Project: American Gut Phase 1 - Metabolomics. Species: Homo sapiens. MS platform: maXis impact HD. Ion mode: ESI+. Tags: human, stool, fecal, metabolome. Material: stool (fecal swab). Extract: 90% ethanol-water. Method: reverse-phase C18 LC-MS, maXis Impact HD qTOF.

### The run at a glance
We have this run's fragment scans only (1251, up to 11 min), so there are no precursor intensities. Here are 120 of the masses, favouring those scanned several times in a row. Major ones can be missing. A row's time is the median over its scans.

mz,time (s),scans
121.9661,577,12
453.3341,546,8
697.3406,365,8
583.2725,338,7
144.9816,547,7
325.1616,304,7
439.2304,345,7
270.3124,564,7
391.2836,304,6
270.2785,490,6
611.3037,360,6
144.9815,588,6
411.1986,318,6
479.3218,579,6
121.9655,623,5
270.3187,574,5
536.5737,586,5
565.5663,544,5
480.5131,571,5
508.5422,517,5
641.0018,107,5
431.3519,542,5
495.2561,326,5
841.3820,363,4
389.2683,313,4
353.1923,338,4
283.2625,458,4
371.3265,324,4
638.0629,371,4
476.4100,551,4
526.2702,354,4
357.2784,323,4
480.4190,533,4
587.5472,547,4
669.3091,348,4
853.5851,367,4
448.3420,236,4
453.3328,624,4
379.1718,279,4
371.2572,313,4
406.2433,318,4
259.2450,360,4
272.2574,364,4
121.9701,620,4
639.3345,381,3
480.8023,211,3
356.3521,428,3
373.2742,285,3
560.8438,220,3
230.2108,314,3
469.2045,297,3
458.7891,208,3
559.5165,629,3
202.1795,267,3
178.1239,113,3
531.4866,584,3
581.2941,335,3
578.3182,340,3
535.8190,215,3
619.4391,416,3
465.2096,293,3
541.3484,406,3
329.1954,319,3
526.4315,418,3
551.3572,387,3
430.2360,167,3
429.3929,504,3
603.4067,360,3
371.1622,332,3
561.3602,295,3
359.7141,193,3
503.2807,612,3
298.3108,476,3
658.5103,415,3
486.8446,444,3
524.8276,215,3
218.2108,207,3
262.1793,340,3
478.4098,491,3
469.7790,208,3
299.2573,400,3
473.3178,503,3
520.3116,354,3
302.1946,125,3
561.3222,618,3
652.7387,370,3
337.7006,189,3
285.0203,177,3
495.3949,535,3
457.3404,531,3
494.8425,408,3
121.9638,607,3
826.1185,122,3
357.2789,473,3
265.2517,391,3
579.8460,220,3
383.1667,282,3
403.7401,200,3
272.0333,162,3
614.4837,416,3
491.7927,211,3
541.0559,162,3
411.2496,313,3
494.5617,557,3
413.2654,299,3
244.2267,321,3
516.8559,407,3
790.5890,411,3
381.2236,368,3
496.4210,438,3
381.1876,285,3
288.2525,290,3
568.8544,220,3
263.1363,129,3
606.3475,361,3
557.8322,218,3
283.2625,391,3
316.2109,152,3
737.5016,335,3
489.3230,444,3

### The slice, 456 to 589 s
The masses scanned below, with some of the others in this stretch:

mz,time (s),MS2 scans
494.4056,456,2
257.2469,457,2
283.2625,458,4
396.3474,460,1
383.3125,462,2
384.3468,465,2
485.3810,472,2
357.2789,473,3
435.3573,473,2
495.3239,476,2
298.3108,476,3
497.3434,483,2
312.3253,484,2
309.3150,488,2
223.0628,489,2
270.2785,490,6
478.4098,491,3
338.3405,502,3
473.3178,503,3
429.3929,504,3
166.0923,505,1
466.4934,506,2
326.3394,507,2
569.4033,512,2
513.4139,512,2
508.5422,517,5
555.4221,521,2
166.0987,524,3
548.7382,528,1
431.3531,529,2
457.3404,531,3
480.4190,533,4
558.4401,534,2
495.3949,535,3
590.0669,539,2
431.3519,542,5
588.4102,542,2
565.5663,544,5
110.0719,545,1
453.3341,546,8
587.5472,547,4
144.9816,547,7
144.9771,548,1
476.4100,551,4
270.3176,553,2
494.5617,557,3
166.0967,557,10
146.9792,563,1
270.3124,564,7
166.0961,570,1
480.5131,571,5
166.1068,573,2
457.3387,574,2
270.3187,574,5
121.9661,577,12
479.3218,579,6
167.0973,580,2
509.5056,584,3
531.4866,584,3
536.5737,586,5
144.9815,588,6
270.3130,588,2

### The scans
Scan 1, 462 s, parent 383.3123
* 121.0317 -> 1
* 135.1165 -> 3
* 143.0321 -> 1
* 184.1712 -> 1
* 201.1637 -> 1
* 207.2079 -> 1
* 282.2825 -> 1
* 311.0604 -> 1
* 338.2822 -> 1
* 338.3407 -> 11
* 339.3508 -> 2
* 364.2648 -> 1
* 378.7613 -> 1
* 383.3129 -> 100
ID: Tentative composition C21H44NaO4+. This ion alone may not settle the call.

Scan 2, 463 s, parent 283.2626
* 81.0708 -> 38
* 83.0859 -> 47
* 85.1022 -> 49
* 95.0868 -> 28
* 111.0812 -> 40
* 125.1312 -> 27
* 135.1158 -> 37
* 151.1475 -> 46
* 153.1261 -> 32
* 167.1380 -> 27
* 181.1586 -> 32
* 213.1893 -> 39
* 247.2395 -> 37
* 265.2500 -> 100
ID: Fragment formulas: 151.1475 C11H19+, 135.1158 C10H15+, 111.0812 C7H11O+, 83.0859 C6H11+. Composition C18H35O2+; not identified further.

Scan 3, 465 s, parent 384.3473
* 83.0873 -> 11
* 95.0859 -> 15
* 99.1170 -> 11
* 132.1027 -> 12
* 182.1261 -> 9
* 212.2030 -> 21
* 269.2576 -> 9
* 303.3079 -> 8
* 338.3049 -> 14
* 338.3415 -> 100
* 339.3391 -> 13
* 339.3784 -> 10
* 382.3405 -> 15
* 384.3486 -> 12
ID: Peaks explained: 338.3415 C22H44NO+, 95.0859 C7H11+. Composition C23H46NO3+; not identified further.

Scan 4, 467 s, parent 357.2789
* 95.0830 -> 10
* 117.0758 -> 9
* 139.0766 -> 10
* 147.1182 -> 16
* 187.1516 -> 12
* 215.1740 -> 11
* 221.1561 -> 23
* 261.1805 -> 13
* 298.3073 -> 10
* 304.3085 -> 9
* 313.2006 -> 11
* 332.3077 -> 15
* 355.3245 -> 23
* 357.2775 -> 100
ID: Tentative composition C24H37O2+. This scan alone may not settle the call.

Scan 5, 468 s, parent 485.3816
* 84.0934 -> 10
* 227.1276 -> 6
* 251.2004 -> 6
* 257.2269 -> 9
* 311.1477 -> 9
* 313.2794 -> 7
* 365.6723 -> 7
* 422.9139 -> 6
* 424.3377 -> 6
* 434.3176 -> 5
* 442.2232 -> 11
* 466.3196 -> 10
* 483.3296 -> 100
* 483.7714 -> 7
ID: Tentative composition C28H53O6+. This scan alone may not settle the call. Much of the strong signal is not assigned to this ion.

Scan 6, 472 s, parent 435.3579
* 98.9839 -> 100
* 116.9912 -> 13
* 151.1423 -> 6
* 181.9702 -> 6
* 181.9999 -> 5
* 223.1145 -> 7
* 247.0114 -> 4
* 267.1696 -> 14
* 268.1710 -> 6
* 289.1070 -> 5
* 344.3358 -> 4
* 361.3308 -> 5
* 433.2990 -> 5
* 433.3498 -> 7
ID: Tentatively Tris(2-ethylhexyl)phosphate, CCCCC(CC)COP(=O)(OCC(CC)CCCC)OCC(CC)CCCC (C24H51O4P, [M+H]+). Class: Organic phosphoric acids and derivatives. This scan alone may not settle the call.
Chance of each structure for C24H51O4P [M+H]+:
- Tris(2-ethylhexyl)phosphate, CCCCC(CC)COP(=O)(OCC(CC)CCCC)OCC(CC)CCCC 0.53
- trioctyl phosphate, CCCCCCCCOP(=O)(OCCCCCCCC)OCCCCCCCC 0.06
- other 0.41

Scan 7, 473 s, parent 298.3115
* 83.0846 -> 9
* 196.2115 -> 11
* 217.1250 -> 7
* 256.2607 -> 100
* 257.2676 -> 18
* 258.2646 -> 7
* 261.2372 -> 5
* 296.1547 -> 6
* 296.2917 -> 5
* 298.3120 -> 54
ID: Composition C19H40NO+; not identified further. This scan alone may not settle the call. Much of the strong signal is not assigned to this ion.

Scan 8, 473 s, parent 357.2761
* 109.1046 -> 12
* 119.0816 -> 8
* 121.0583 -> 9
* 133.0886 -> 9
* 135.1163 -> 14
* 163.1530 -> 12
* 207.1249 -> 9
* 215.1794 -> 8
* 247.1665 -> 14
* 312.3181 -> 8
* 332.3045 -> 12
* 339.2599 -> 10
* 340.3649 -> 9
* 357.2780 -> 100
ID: Tentative composition C22H38NaO2+. This ion alone may not settle the call.

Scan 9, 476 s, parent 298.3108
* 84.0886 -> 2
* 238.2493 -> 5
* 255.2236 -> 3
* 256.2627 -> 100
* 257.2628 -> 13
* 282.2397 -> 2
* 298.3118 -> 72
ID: Tentatively N-ethylheptadecanamide, CCCCCCCCCCCCCCCCC(=O)NCC or a related isomer (C19H39NO, [M+H]+). Class: Fatty Acyls. This scan alone may not settle the call.

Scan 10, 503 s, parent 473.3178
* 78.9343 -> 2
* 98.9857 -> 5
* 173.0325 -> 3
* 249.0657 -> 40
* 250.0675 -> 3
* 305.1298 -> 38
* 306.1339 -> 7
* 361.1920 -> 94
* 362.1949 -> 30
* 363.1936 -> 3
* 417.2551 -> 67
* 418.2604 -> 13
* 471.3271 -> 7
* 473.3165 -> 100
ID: Assigned product ions: 417.2551 C25H38O3P+, 361.1920 C21H30O3P+, 249.0657 C13H14O3P+. Likely formula C29H45O3P ([M+H]+, ion C29H46O3P+). Class: Benzene and substituted derivatives.
Chance of each structure for C29H45O3P [M+H]+:
- CC(C)(C)c1ccc(OP(C)(=O)Oc2ccc(C(C)(C)C)cc2C(C)(C)C)c(C(C)(C)C)c1 0.25
- bis(2,4-ditert-butylphenyl) methyl phosphite, COP(Oc1ccc(C(C)(C)C)cc1C(C)(C)C)Oc1ccc(C(C)(C)C)cc1C(C)(C)C 0.14
- Cc1cc(C(C)(C)C)c(OP(O)Oc2ccc(C(C)(C)C)cc2C(C)(C)C)c(C(C)(C)C)c1 0.11
- other 0.50

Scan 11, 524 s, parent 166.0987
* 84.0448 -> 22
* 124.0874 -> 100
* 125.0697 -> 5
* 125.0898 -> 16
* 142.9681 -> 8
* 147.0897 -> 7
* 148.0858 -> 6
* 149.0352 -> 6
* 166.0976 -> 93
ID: Assigned ions: 148.0858 C8H10N3+, 125.0697 C6H9N2O+, 124.0874 C6H10N3+, 84.0448 C4H6NO+. Likely formula C8H11N3O ([M+H]+, ion C8H12N3O+). Class: Organonitrogen compounds.
Chance of each structure for C8H11N3O [M+H]+:
- N-(4,6-dimethylpyrimidin-2-yl)acetamide, CC(=O)Nc1nc(C)cc(C)n1 0.05
- N-(2,5-dimethylpyrimidin-4-yl)acetamide, CC(=O)Nc1nc(C)ncc1C (in silico) 0.05
- other 0.90

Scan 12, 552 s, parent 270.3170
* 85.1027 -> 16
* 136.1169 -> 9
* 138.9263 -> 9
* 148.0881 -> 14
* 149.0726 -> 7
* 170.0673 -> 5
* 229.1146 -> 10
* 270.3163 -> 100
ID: Tentative composition C18H40N+. This scan alone may not settle the call.

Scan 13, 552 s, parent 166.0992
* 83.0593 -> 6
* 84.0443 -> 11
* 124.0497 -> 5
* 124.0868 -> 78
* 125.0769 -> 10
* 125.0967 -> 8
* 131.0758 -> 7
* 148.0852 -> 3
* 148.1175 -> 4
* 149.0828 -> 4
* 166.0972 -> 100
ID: By mass alone: 125.0967 C8H13O+, 84.0443 C4H6NO+.

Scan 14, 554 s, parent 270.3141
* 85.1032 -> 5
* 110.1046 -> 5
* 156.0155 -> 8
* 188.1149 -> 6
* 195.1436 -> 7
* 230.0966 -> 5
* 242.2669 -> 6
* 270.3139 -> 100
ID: Composition C18H40N+; not identified further. This scan alone may not settle the call.

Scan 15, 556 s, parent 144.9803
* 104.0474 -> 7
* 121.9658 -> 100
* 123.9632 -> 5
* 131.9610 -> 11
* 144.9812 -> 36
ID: Likely inorganic or metal-containing ion.

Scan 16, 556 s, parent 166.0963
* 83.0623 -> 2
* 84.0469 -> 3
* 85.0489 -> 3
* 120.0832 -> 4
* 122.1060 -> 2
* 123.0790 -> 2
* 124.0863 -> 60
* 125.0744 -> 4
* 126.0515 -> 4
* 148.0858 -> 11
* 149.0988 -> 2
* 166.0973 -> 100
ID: Likely formula C8H11N3O ([M+H]+, ion C8H12N3O+). This scan alone may not settle the call.
Chance of each structure for C8H11N3O [M+H]+:
- CC(=O)Nc1cnc(C)nc1C (in silico) 0.05
- N-(2,5-dimethylpyrimidin-4-yl)acetamide, CC(=O)Nc1nc(C)ncc1C (in silico) 0.05
- N-(4,6-dimethylpyrimidin-2-yl)acetamide, CC(=O)Nc1nc(C)cc(C)n1 0.04
- 1-(4,6-dimethyl-1,3,5-triazin-2-yl)propan-2-one, CC(=O)Cc1nc(C)nc(C)n1 0.04
- other 0.82

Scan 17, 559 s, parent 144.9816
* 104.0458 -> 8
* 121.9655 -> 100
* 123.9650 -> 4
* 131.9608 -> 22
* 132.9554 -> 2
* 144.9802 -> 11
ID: Likely inorganic or metal-containing ion.

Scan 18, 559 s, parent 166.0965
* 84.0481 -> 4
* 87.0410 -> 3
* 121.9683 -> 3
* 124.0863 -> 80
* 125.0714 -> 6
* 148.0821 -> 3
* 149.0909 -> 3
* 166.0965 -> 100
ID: Fragments: 125.0714 C6H9N2O+, 124.0863 C6H10N3+. Likely formula C8H11N3O ([M+H]+, ion C8H12N3O+).
Chance of each structure for C8H11N3O [M+H]+:
- CC(=O)Nc1ccc(C)c(N)n1 (in silico) 0.08
- CC(=O)Nc1cc(C)cc(N)n1 (in silico) 0.04
- CC(=O)Nc1nc(N)ccc1C (in silico) 0.03
- other 0.85

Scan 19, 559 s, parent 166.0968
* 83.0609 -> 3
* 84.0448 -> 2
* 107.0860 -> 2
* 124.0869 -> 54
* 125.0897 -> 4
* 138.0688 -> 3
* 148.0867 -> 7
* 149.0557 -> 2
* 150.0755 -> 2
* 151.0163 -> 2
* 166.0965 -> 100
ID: Assigned product ions: 148.0867 C8H10N3+, 124.0869 C6H10N3+, 83.0609 C4H7N2+. Likely formula C8H11N3O ([M+H]+, ion C8H12N3O+).
Chance of each structure for C8H11N3O [M+H]+:
- CC(=O)Nc1ccc(C)c(N)n1 (in silico) 0.08
- CC(=O)Nc1cc(C)cc(N)n1 (in silico) 0.04
- CC(=O)Nc1nc(N)ccc1C (in silico) 0.03
- other 0.85

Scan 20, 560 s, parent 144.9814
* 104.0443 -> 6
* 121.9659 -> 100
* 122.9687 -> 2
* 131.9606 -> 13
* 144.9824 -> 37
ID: Likely inorganic or metal-containing ion.

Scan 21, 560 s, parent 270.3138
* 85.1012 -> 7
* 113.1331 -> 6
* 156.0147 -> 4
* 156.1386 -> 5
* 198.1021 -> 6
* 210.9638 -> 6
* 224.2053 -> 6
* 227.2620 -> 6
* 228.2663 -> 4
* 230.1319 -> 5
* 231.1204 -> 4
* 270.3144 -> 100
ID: Composition C18H40N+; not identified further. This scan alone may not settle the call.

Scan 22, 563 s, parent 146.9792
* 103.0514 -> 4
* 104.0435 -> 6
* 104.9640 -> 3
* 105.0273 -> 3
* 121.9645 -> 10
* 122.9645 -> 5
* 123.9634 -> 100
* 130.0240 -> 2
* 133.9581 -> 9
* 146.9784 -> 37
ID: Likely inorganic or metal-containing ion.

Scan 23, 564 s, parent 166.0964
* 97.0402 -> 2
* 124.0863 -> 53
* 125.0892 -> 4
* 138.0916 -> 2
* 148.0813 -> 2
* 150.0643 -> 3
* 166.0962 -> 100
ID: Likely formula C8H11N3O ([M+H]+, ion C8H12N3O+). Class: Organonitrogen compounds.
Chance of each structure for C8H11N3O [M+H]+:
- N-(4,6-dimethylpyrimidin-2-yl)acetamide, CC(=O)Nc1nc(C)cc(C)n1 0.05
- N-(2,5-dimethylpyrimidin-4-yl)acetamide, CC(=O)Nc1nc(C)ncc1C (in silico) 0.05
- other 0.90

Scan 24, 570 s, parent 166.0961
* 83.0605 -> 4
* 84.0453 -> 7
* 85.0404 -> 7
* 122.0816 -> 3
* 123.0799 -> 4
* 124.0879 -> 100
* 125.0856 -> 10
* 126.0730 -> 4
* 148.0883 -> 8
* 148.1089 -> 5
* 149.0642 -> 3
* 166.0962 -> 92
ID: Fragment formulas: 85.0404 C3H5N2O+, 83.0605 C4H7N2+. Likely formula C8H11N3O ([M+H]+, ion C8H12N3O+).

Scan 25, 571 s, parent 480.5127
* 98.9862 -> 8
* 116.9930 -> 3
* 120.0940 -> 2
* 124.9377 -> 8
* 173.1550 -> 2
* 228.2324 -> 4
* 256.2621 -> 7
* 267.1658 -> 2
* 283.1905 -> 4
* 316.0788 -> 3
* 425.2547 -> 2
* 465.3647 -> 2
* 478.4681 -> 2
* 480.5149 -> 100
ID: Tentative composition C32H66NO+. This scan alone may not settle the call.

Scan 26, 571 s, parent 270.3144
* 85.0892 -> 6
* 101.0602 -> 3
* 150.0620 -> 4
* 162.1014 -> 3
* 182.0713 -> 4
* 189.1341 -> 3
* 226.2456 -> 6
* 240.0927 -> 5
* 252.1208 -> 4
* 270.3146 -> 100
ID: Tentative composition C18H40N+. This scan alone may not settle the call.

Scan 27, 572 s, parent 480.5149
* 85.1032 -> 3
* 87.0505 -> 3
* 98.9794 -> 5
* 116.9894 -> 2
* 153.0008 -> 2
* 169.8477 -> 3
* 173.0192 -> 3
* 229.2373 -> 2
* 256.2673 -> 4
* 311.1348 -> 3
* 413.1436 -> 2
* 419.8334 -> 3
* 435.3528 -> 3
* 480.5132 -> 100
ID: Tentative composition C32H66NO+. This scan alone may not settle the call.

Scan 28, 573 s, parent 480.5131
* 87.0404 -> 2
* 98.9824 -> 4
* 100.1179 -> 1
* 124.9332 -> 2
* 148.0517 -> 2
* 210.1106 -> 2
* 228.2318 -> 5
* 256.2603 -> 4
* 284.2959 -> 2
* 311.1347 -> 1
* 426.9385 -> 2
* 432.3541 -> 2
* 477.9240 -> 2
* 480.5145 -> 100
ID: Assigned ions: 284.2959 C18H38NO+, 228.2318 C14H30NO+. Tentative composition C32H66NO+.

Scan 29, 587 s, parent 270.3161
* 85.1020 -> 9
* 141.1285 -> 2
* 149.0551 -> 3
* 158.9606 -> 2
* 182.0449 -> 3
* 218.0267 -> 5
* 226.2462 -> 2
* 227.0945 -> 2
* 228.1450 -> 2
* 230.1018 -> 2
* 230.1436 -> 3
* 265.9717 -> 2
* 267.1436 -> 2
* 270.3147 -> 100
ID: Tentative composition C18H40N+. This scan alone may not settle the call.

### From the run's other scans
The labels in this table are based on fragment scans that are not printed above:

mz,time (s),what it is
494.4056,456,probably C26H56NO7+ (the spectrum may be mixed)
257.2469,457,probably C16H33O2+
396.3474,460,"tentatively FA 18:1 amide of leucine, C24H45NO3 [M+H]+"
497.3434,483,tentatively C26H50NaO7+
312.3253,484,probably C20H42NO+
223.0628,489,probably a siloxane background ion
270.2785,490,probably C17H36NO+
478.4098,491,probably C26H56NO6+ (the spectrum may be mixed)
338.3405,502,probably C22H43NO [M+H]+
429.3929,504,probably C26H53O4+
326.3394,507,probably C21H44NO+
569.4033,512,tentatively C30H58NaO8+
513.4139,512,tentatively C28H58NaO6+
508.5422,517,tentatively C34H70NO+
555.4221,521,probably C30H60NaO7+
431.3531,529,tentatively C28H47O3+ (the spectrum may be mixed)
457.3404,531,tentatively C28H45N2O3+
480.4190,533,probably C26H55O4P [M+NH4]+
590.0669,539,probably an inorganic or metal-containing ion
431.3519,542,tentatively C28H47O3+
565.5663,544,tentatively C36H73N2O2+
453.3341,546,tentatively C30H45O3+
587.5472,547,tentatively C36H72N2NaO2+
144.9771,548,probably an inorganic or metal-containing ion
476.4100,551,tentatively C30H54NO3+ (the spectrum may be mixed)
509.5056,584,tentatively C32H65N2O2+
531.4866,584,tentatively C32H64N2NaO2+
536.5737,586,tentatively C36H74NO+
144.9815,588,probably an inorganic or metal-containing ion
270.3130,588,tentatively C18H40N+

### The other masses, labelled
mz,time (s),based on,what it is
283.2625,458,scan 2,probably C18H35O2+
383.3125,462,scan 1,tentatively C21H44NaO4+
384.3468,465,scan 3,C23H46NO3+
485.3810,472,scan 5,tentatively C28H53O6+ (the spectrum may be mixed)
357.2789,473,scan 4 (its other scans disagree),tentatively C24H37O2+
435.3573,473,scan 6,"tentatively Tris(2-ethylhexyl)phosphate, C24H51O4P [M+H]+, usually a lab contaminant"
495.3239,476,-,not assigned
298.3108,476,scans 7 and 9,"tentatively N-ethylheptadecanamide or an isomer, C19H39NO [M+H]+, usually a lab contaminant"
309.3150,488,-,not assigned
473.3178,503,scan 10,probably C29H45O3P [M+H]+
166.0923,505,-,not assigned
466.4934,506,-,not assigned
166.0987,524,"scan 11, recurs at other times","probably C8H11N3O [M+H]+ (perhaps background, or a peak's tail)"
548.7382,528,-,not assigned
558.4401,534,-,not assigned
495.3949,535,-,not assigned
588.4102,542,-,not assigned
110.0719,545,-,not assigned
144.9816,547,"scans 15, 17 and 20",probably an inorganic or metal-containing ion
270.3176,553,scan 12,tentatively C18H40N+
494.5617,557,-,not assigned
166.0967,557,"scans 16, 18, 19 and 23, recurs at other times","probably C8H11N3O [M+H]+ (perhaps background, or a peak's tail)"
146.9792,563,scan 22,probably an inorganic or metal-containing ion
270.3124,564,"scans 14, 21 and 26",probably C18H40N+
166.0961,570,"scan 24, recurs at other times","probably C8H11N3O [M+H]+ (perhaps background, or a peak's tail)"
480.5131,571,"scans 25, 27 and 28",tentatively C32H66NO+
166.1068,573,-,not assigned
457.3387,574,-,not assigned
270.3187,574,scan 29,tentatively C18H40N+
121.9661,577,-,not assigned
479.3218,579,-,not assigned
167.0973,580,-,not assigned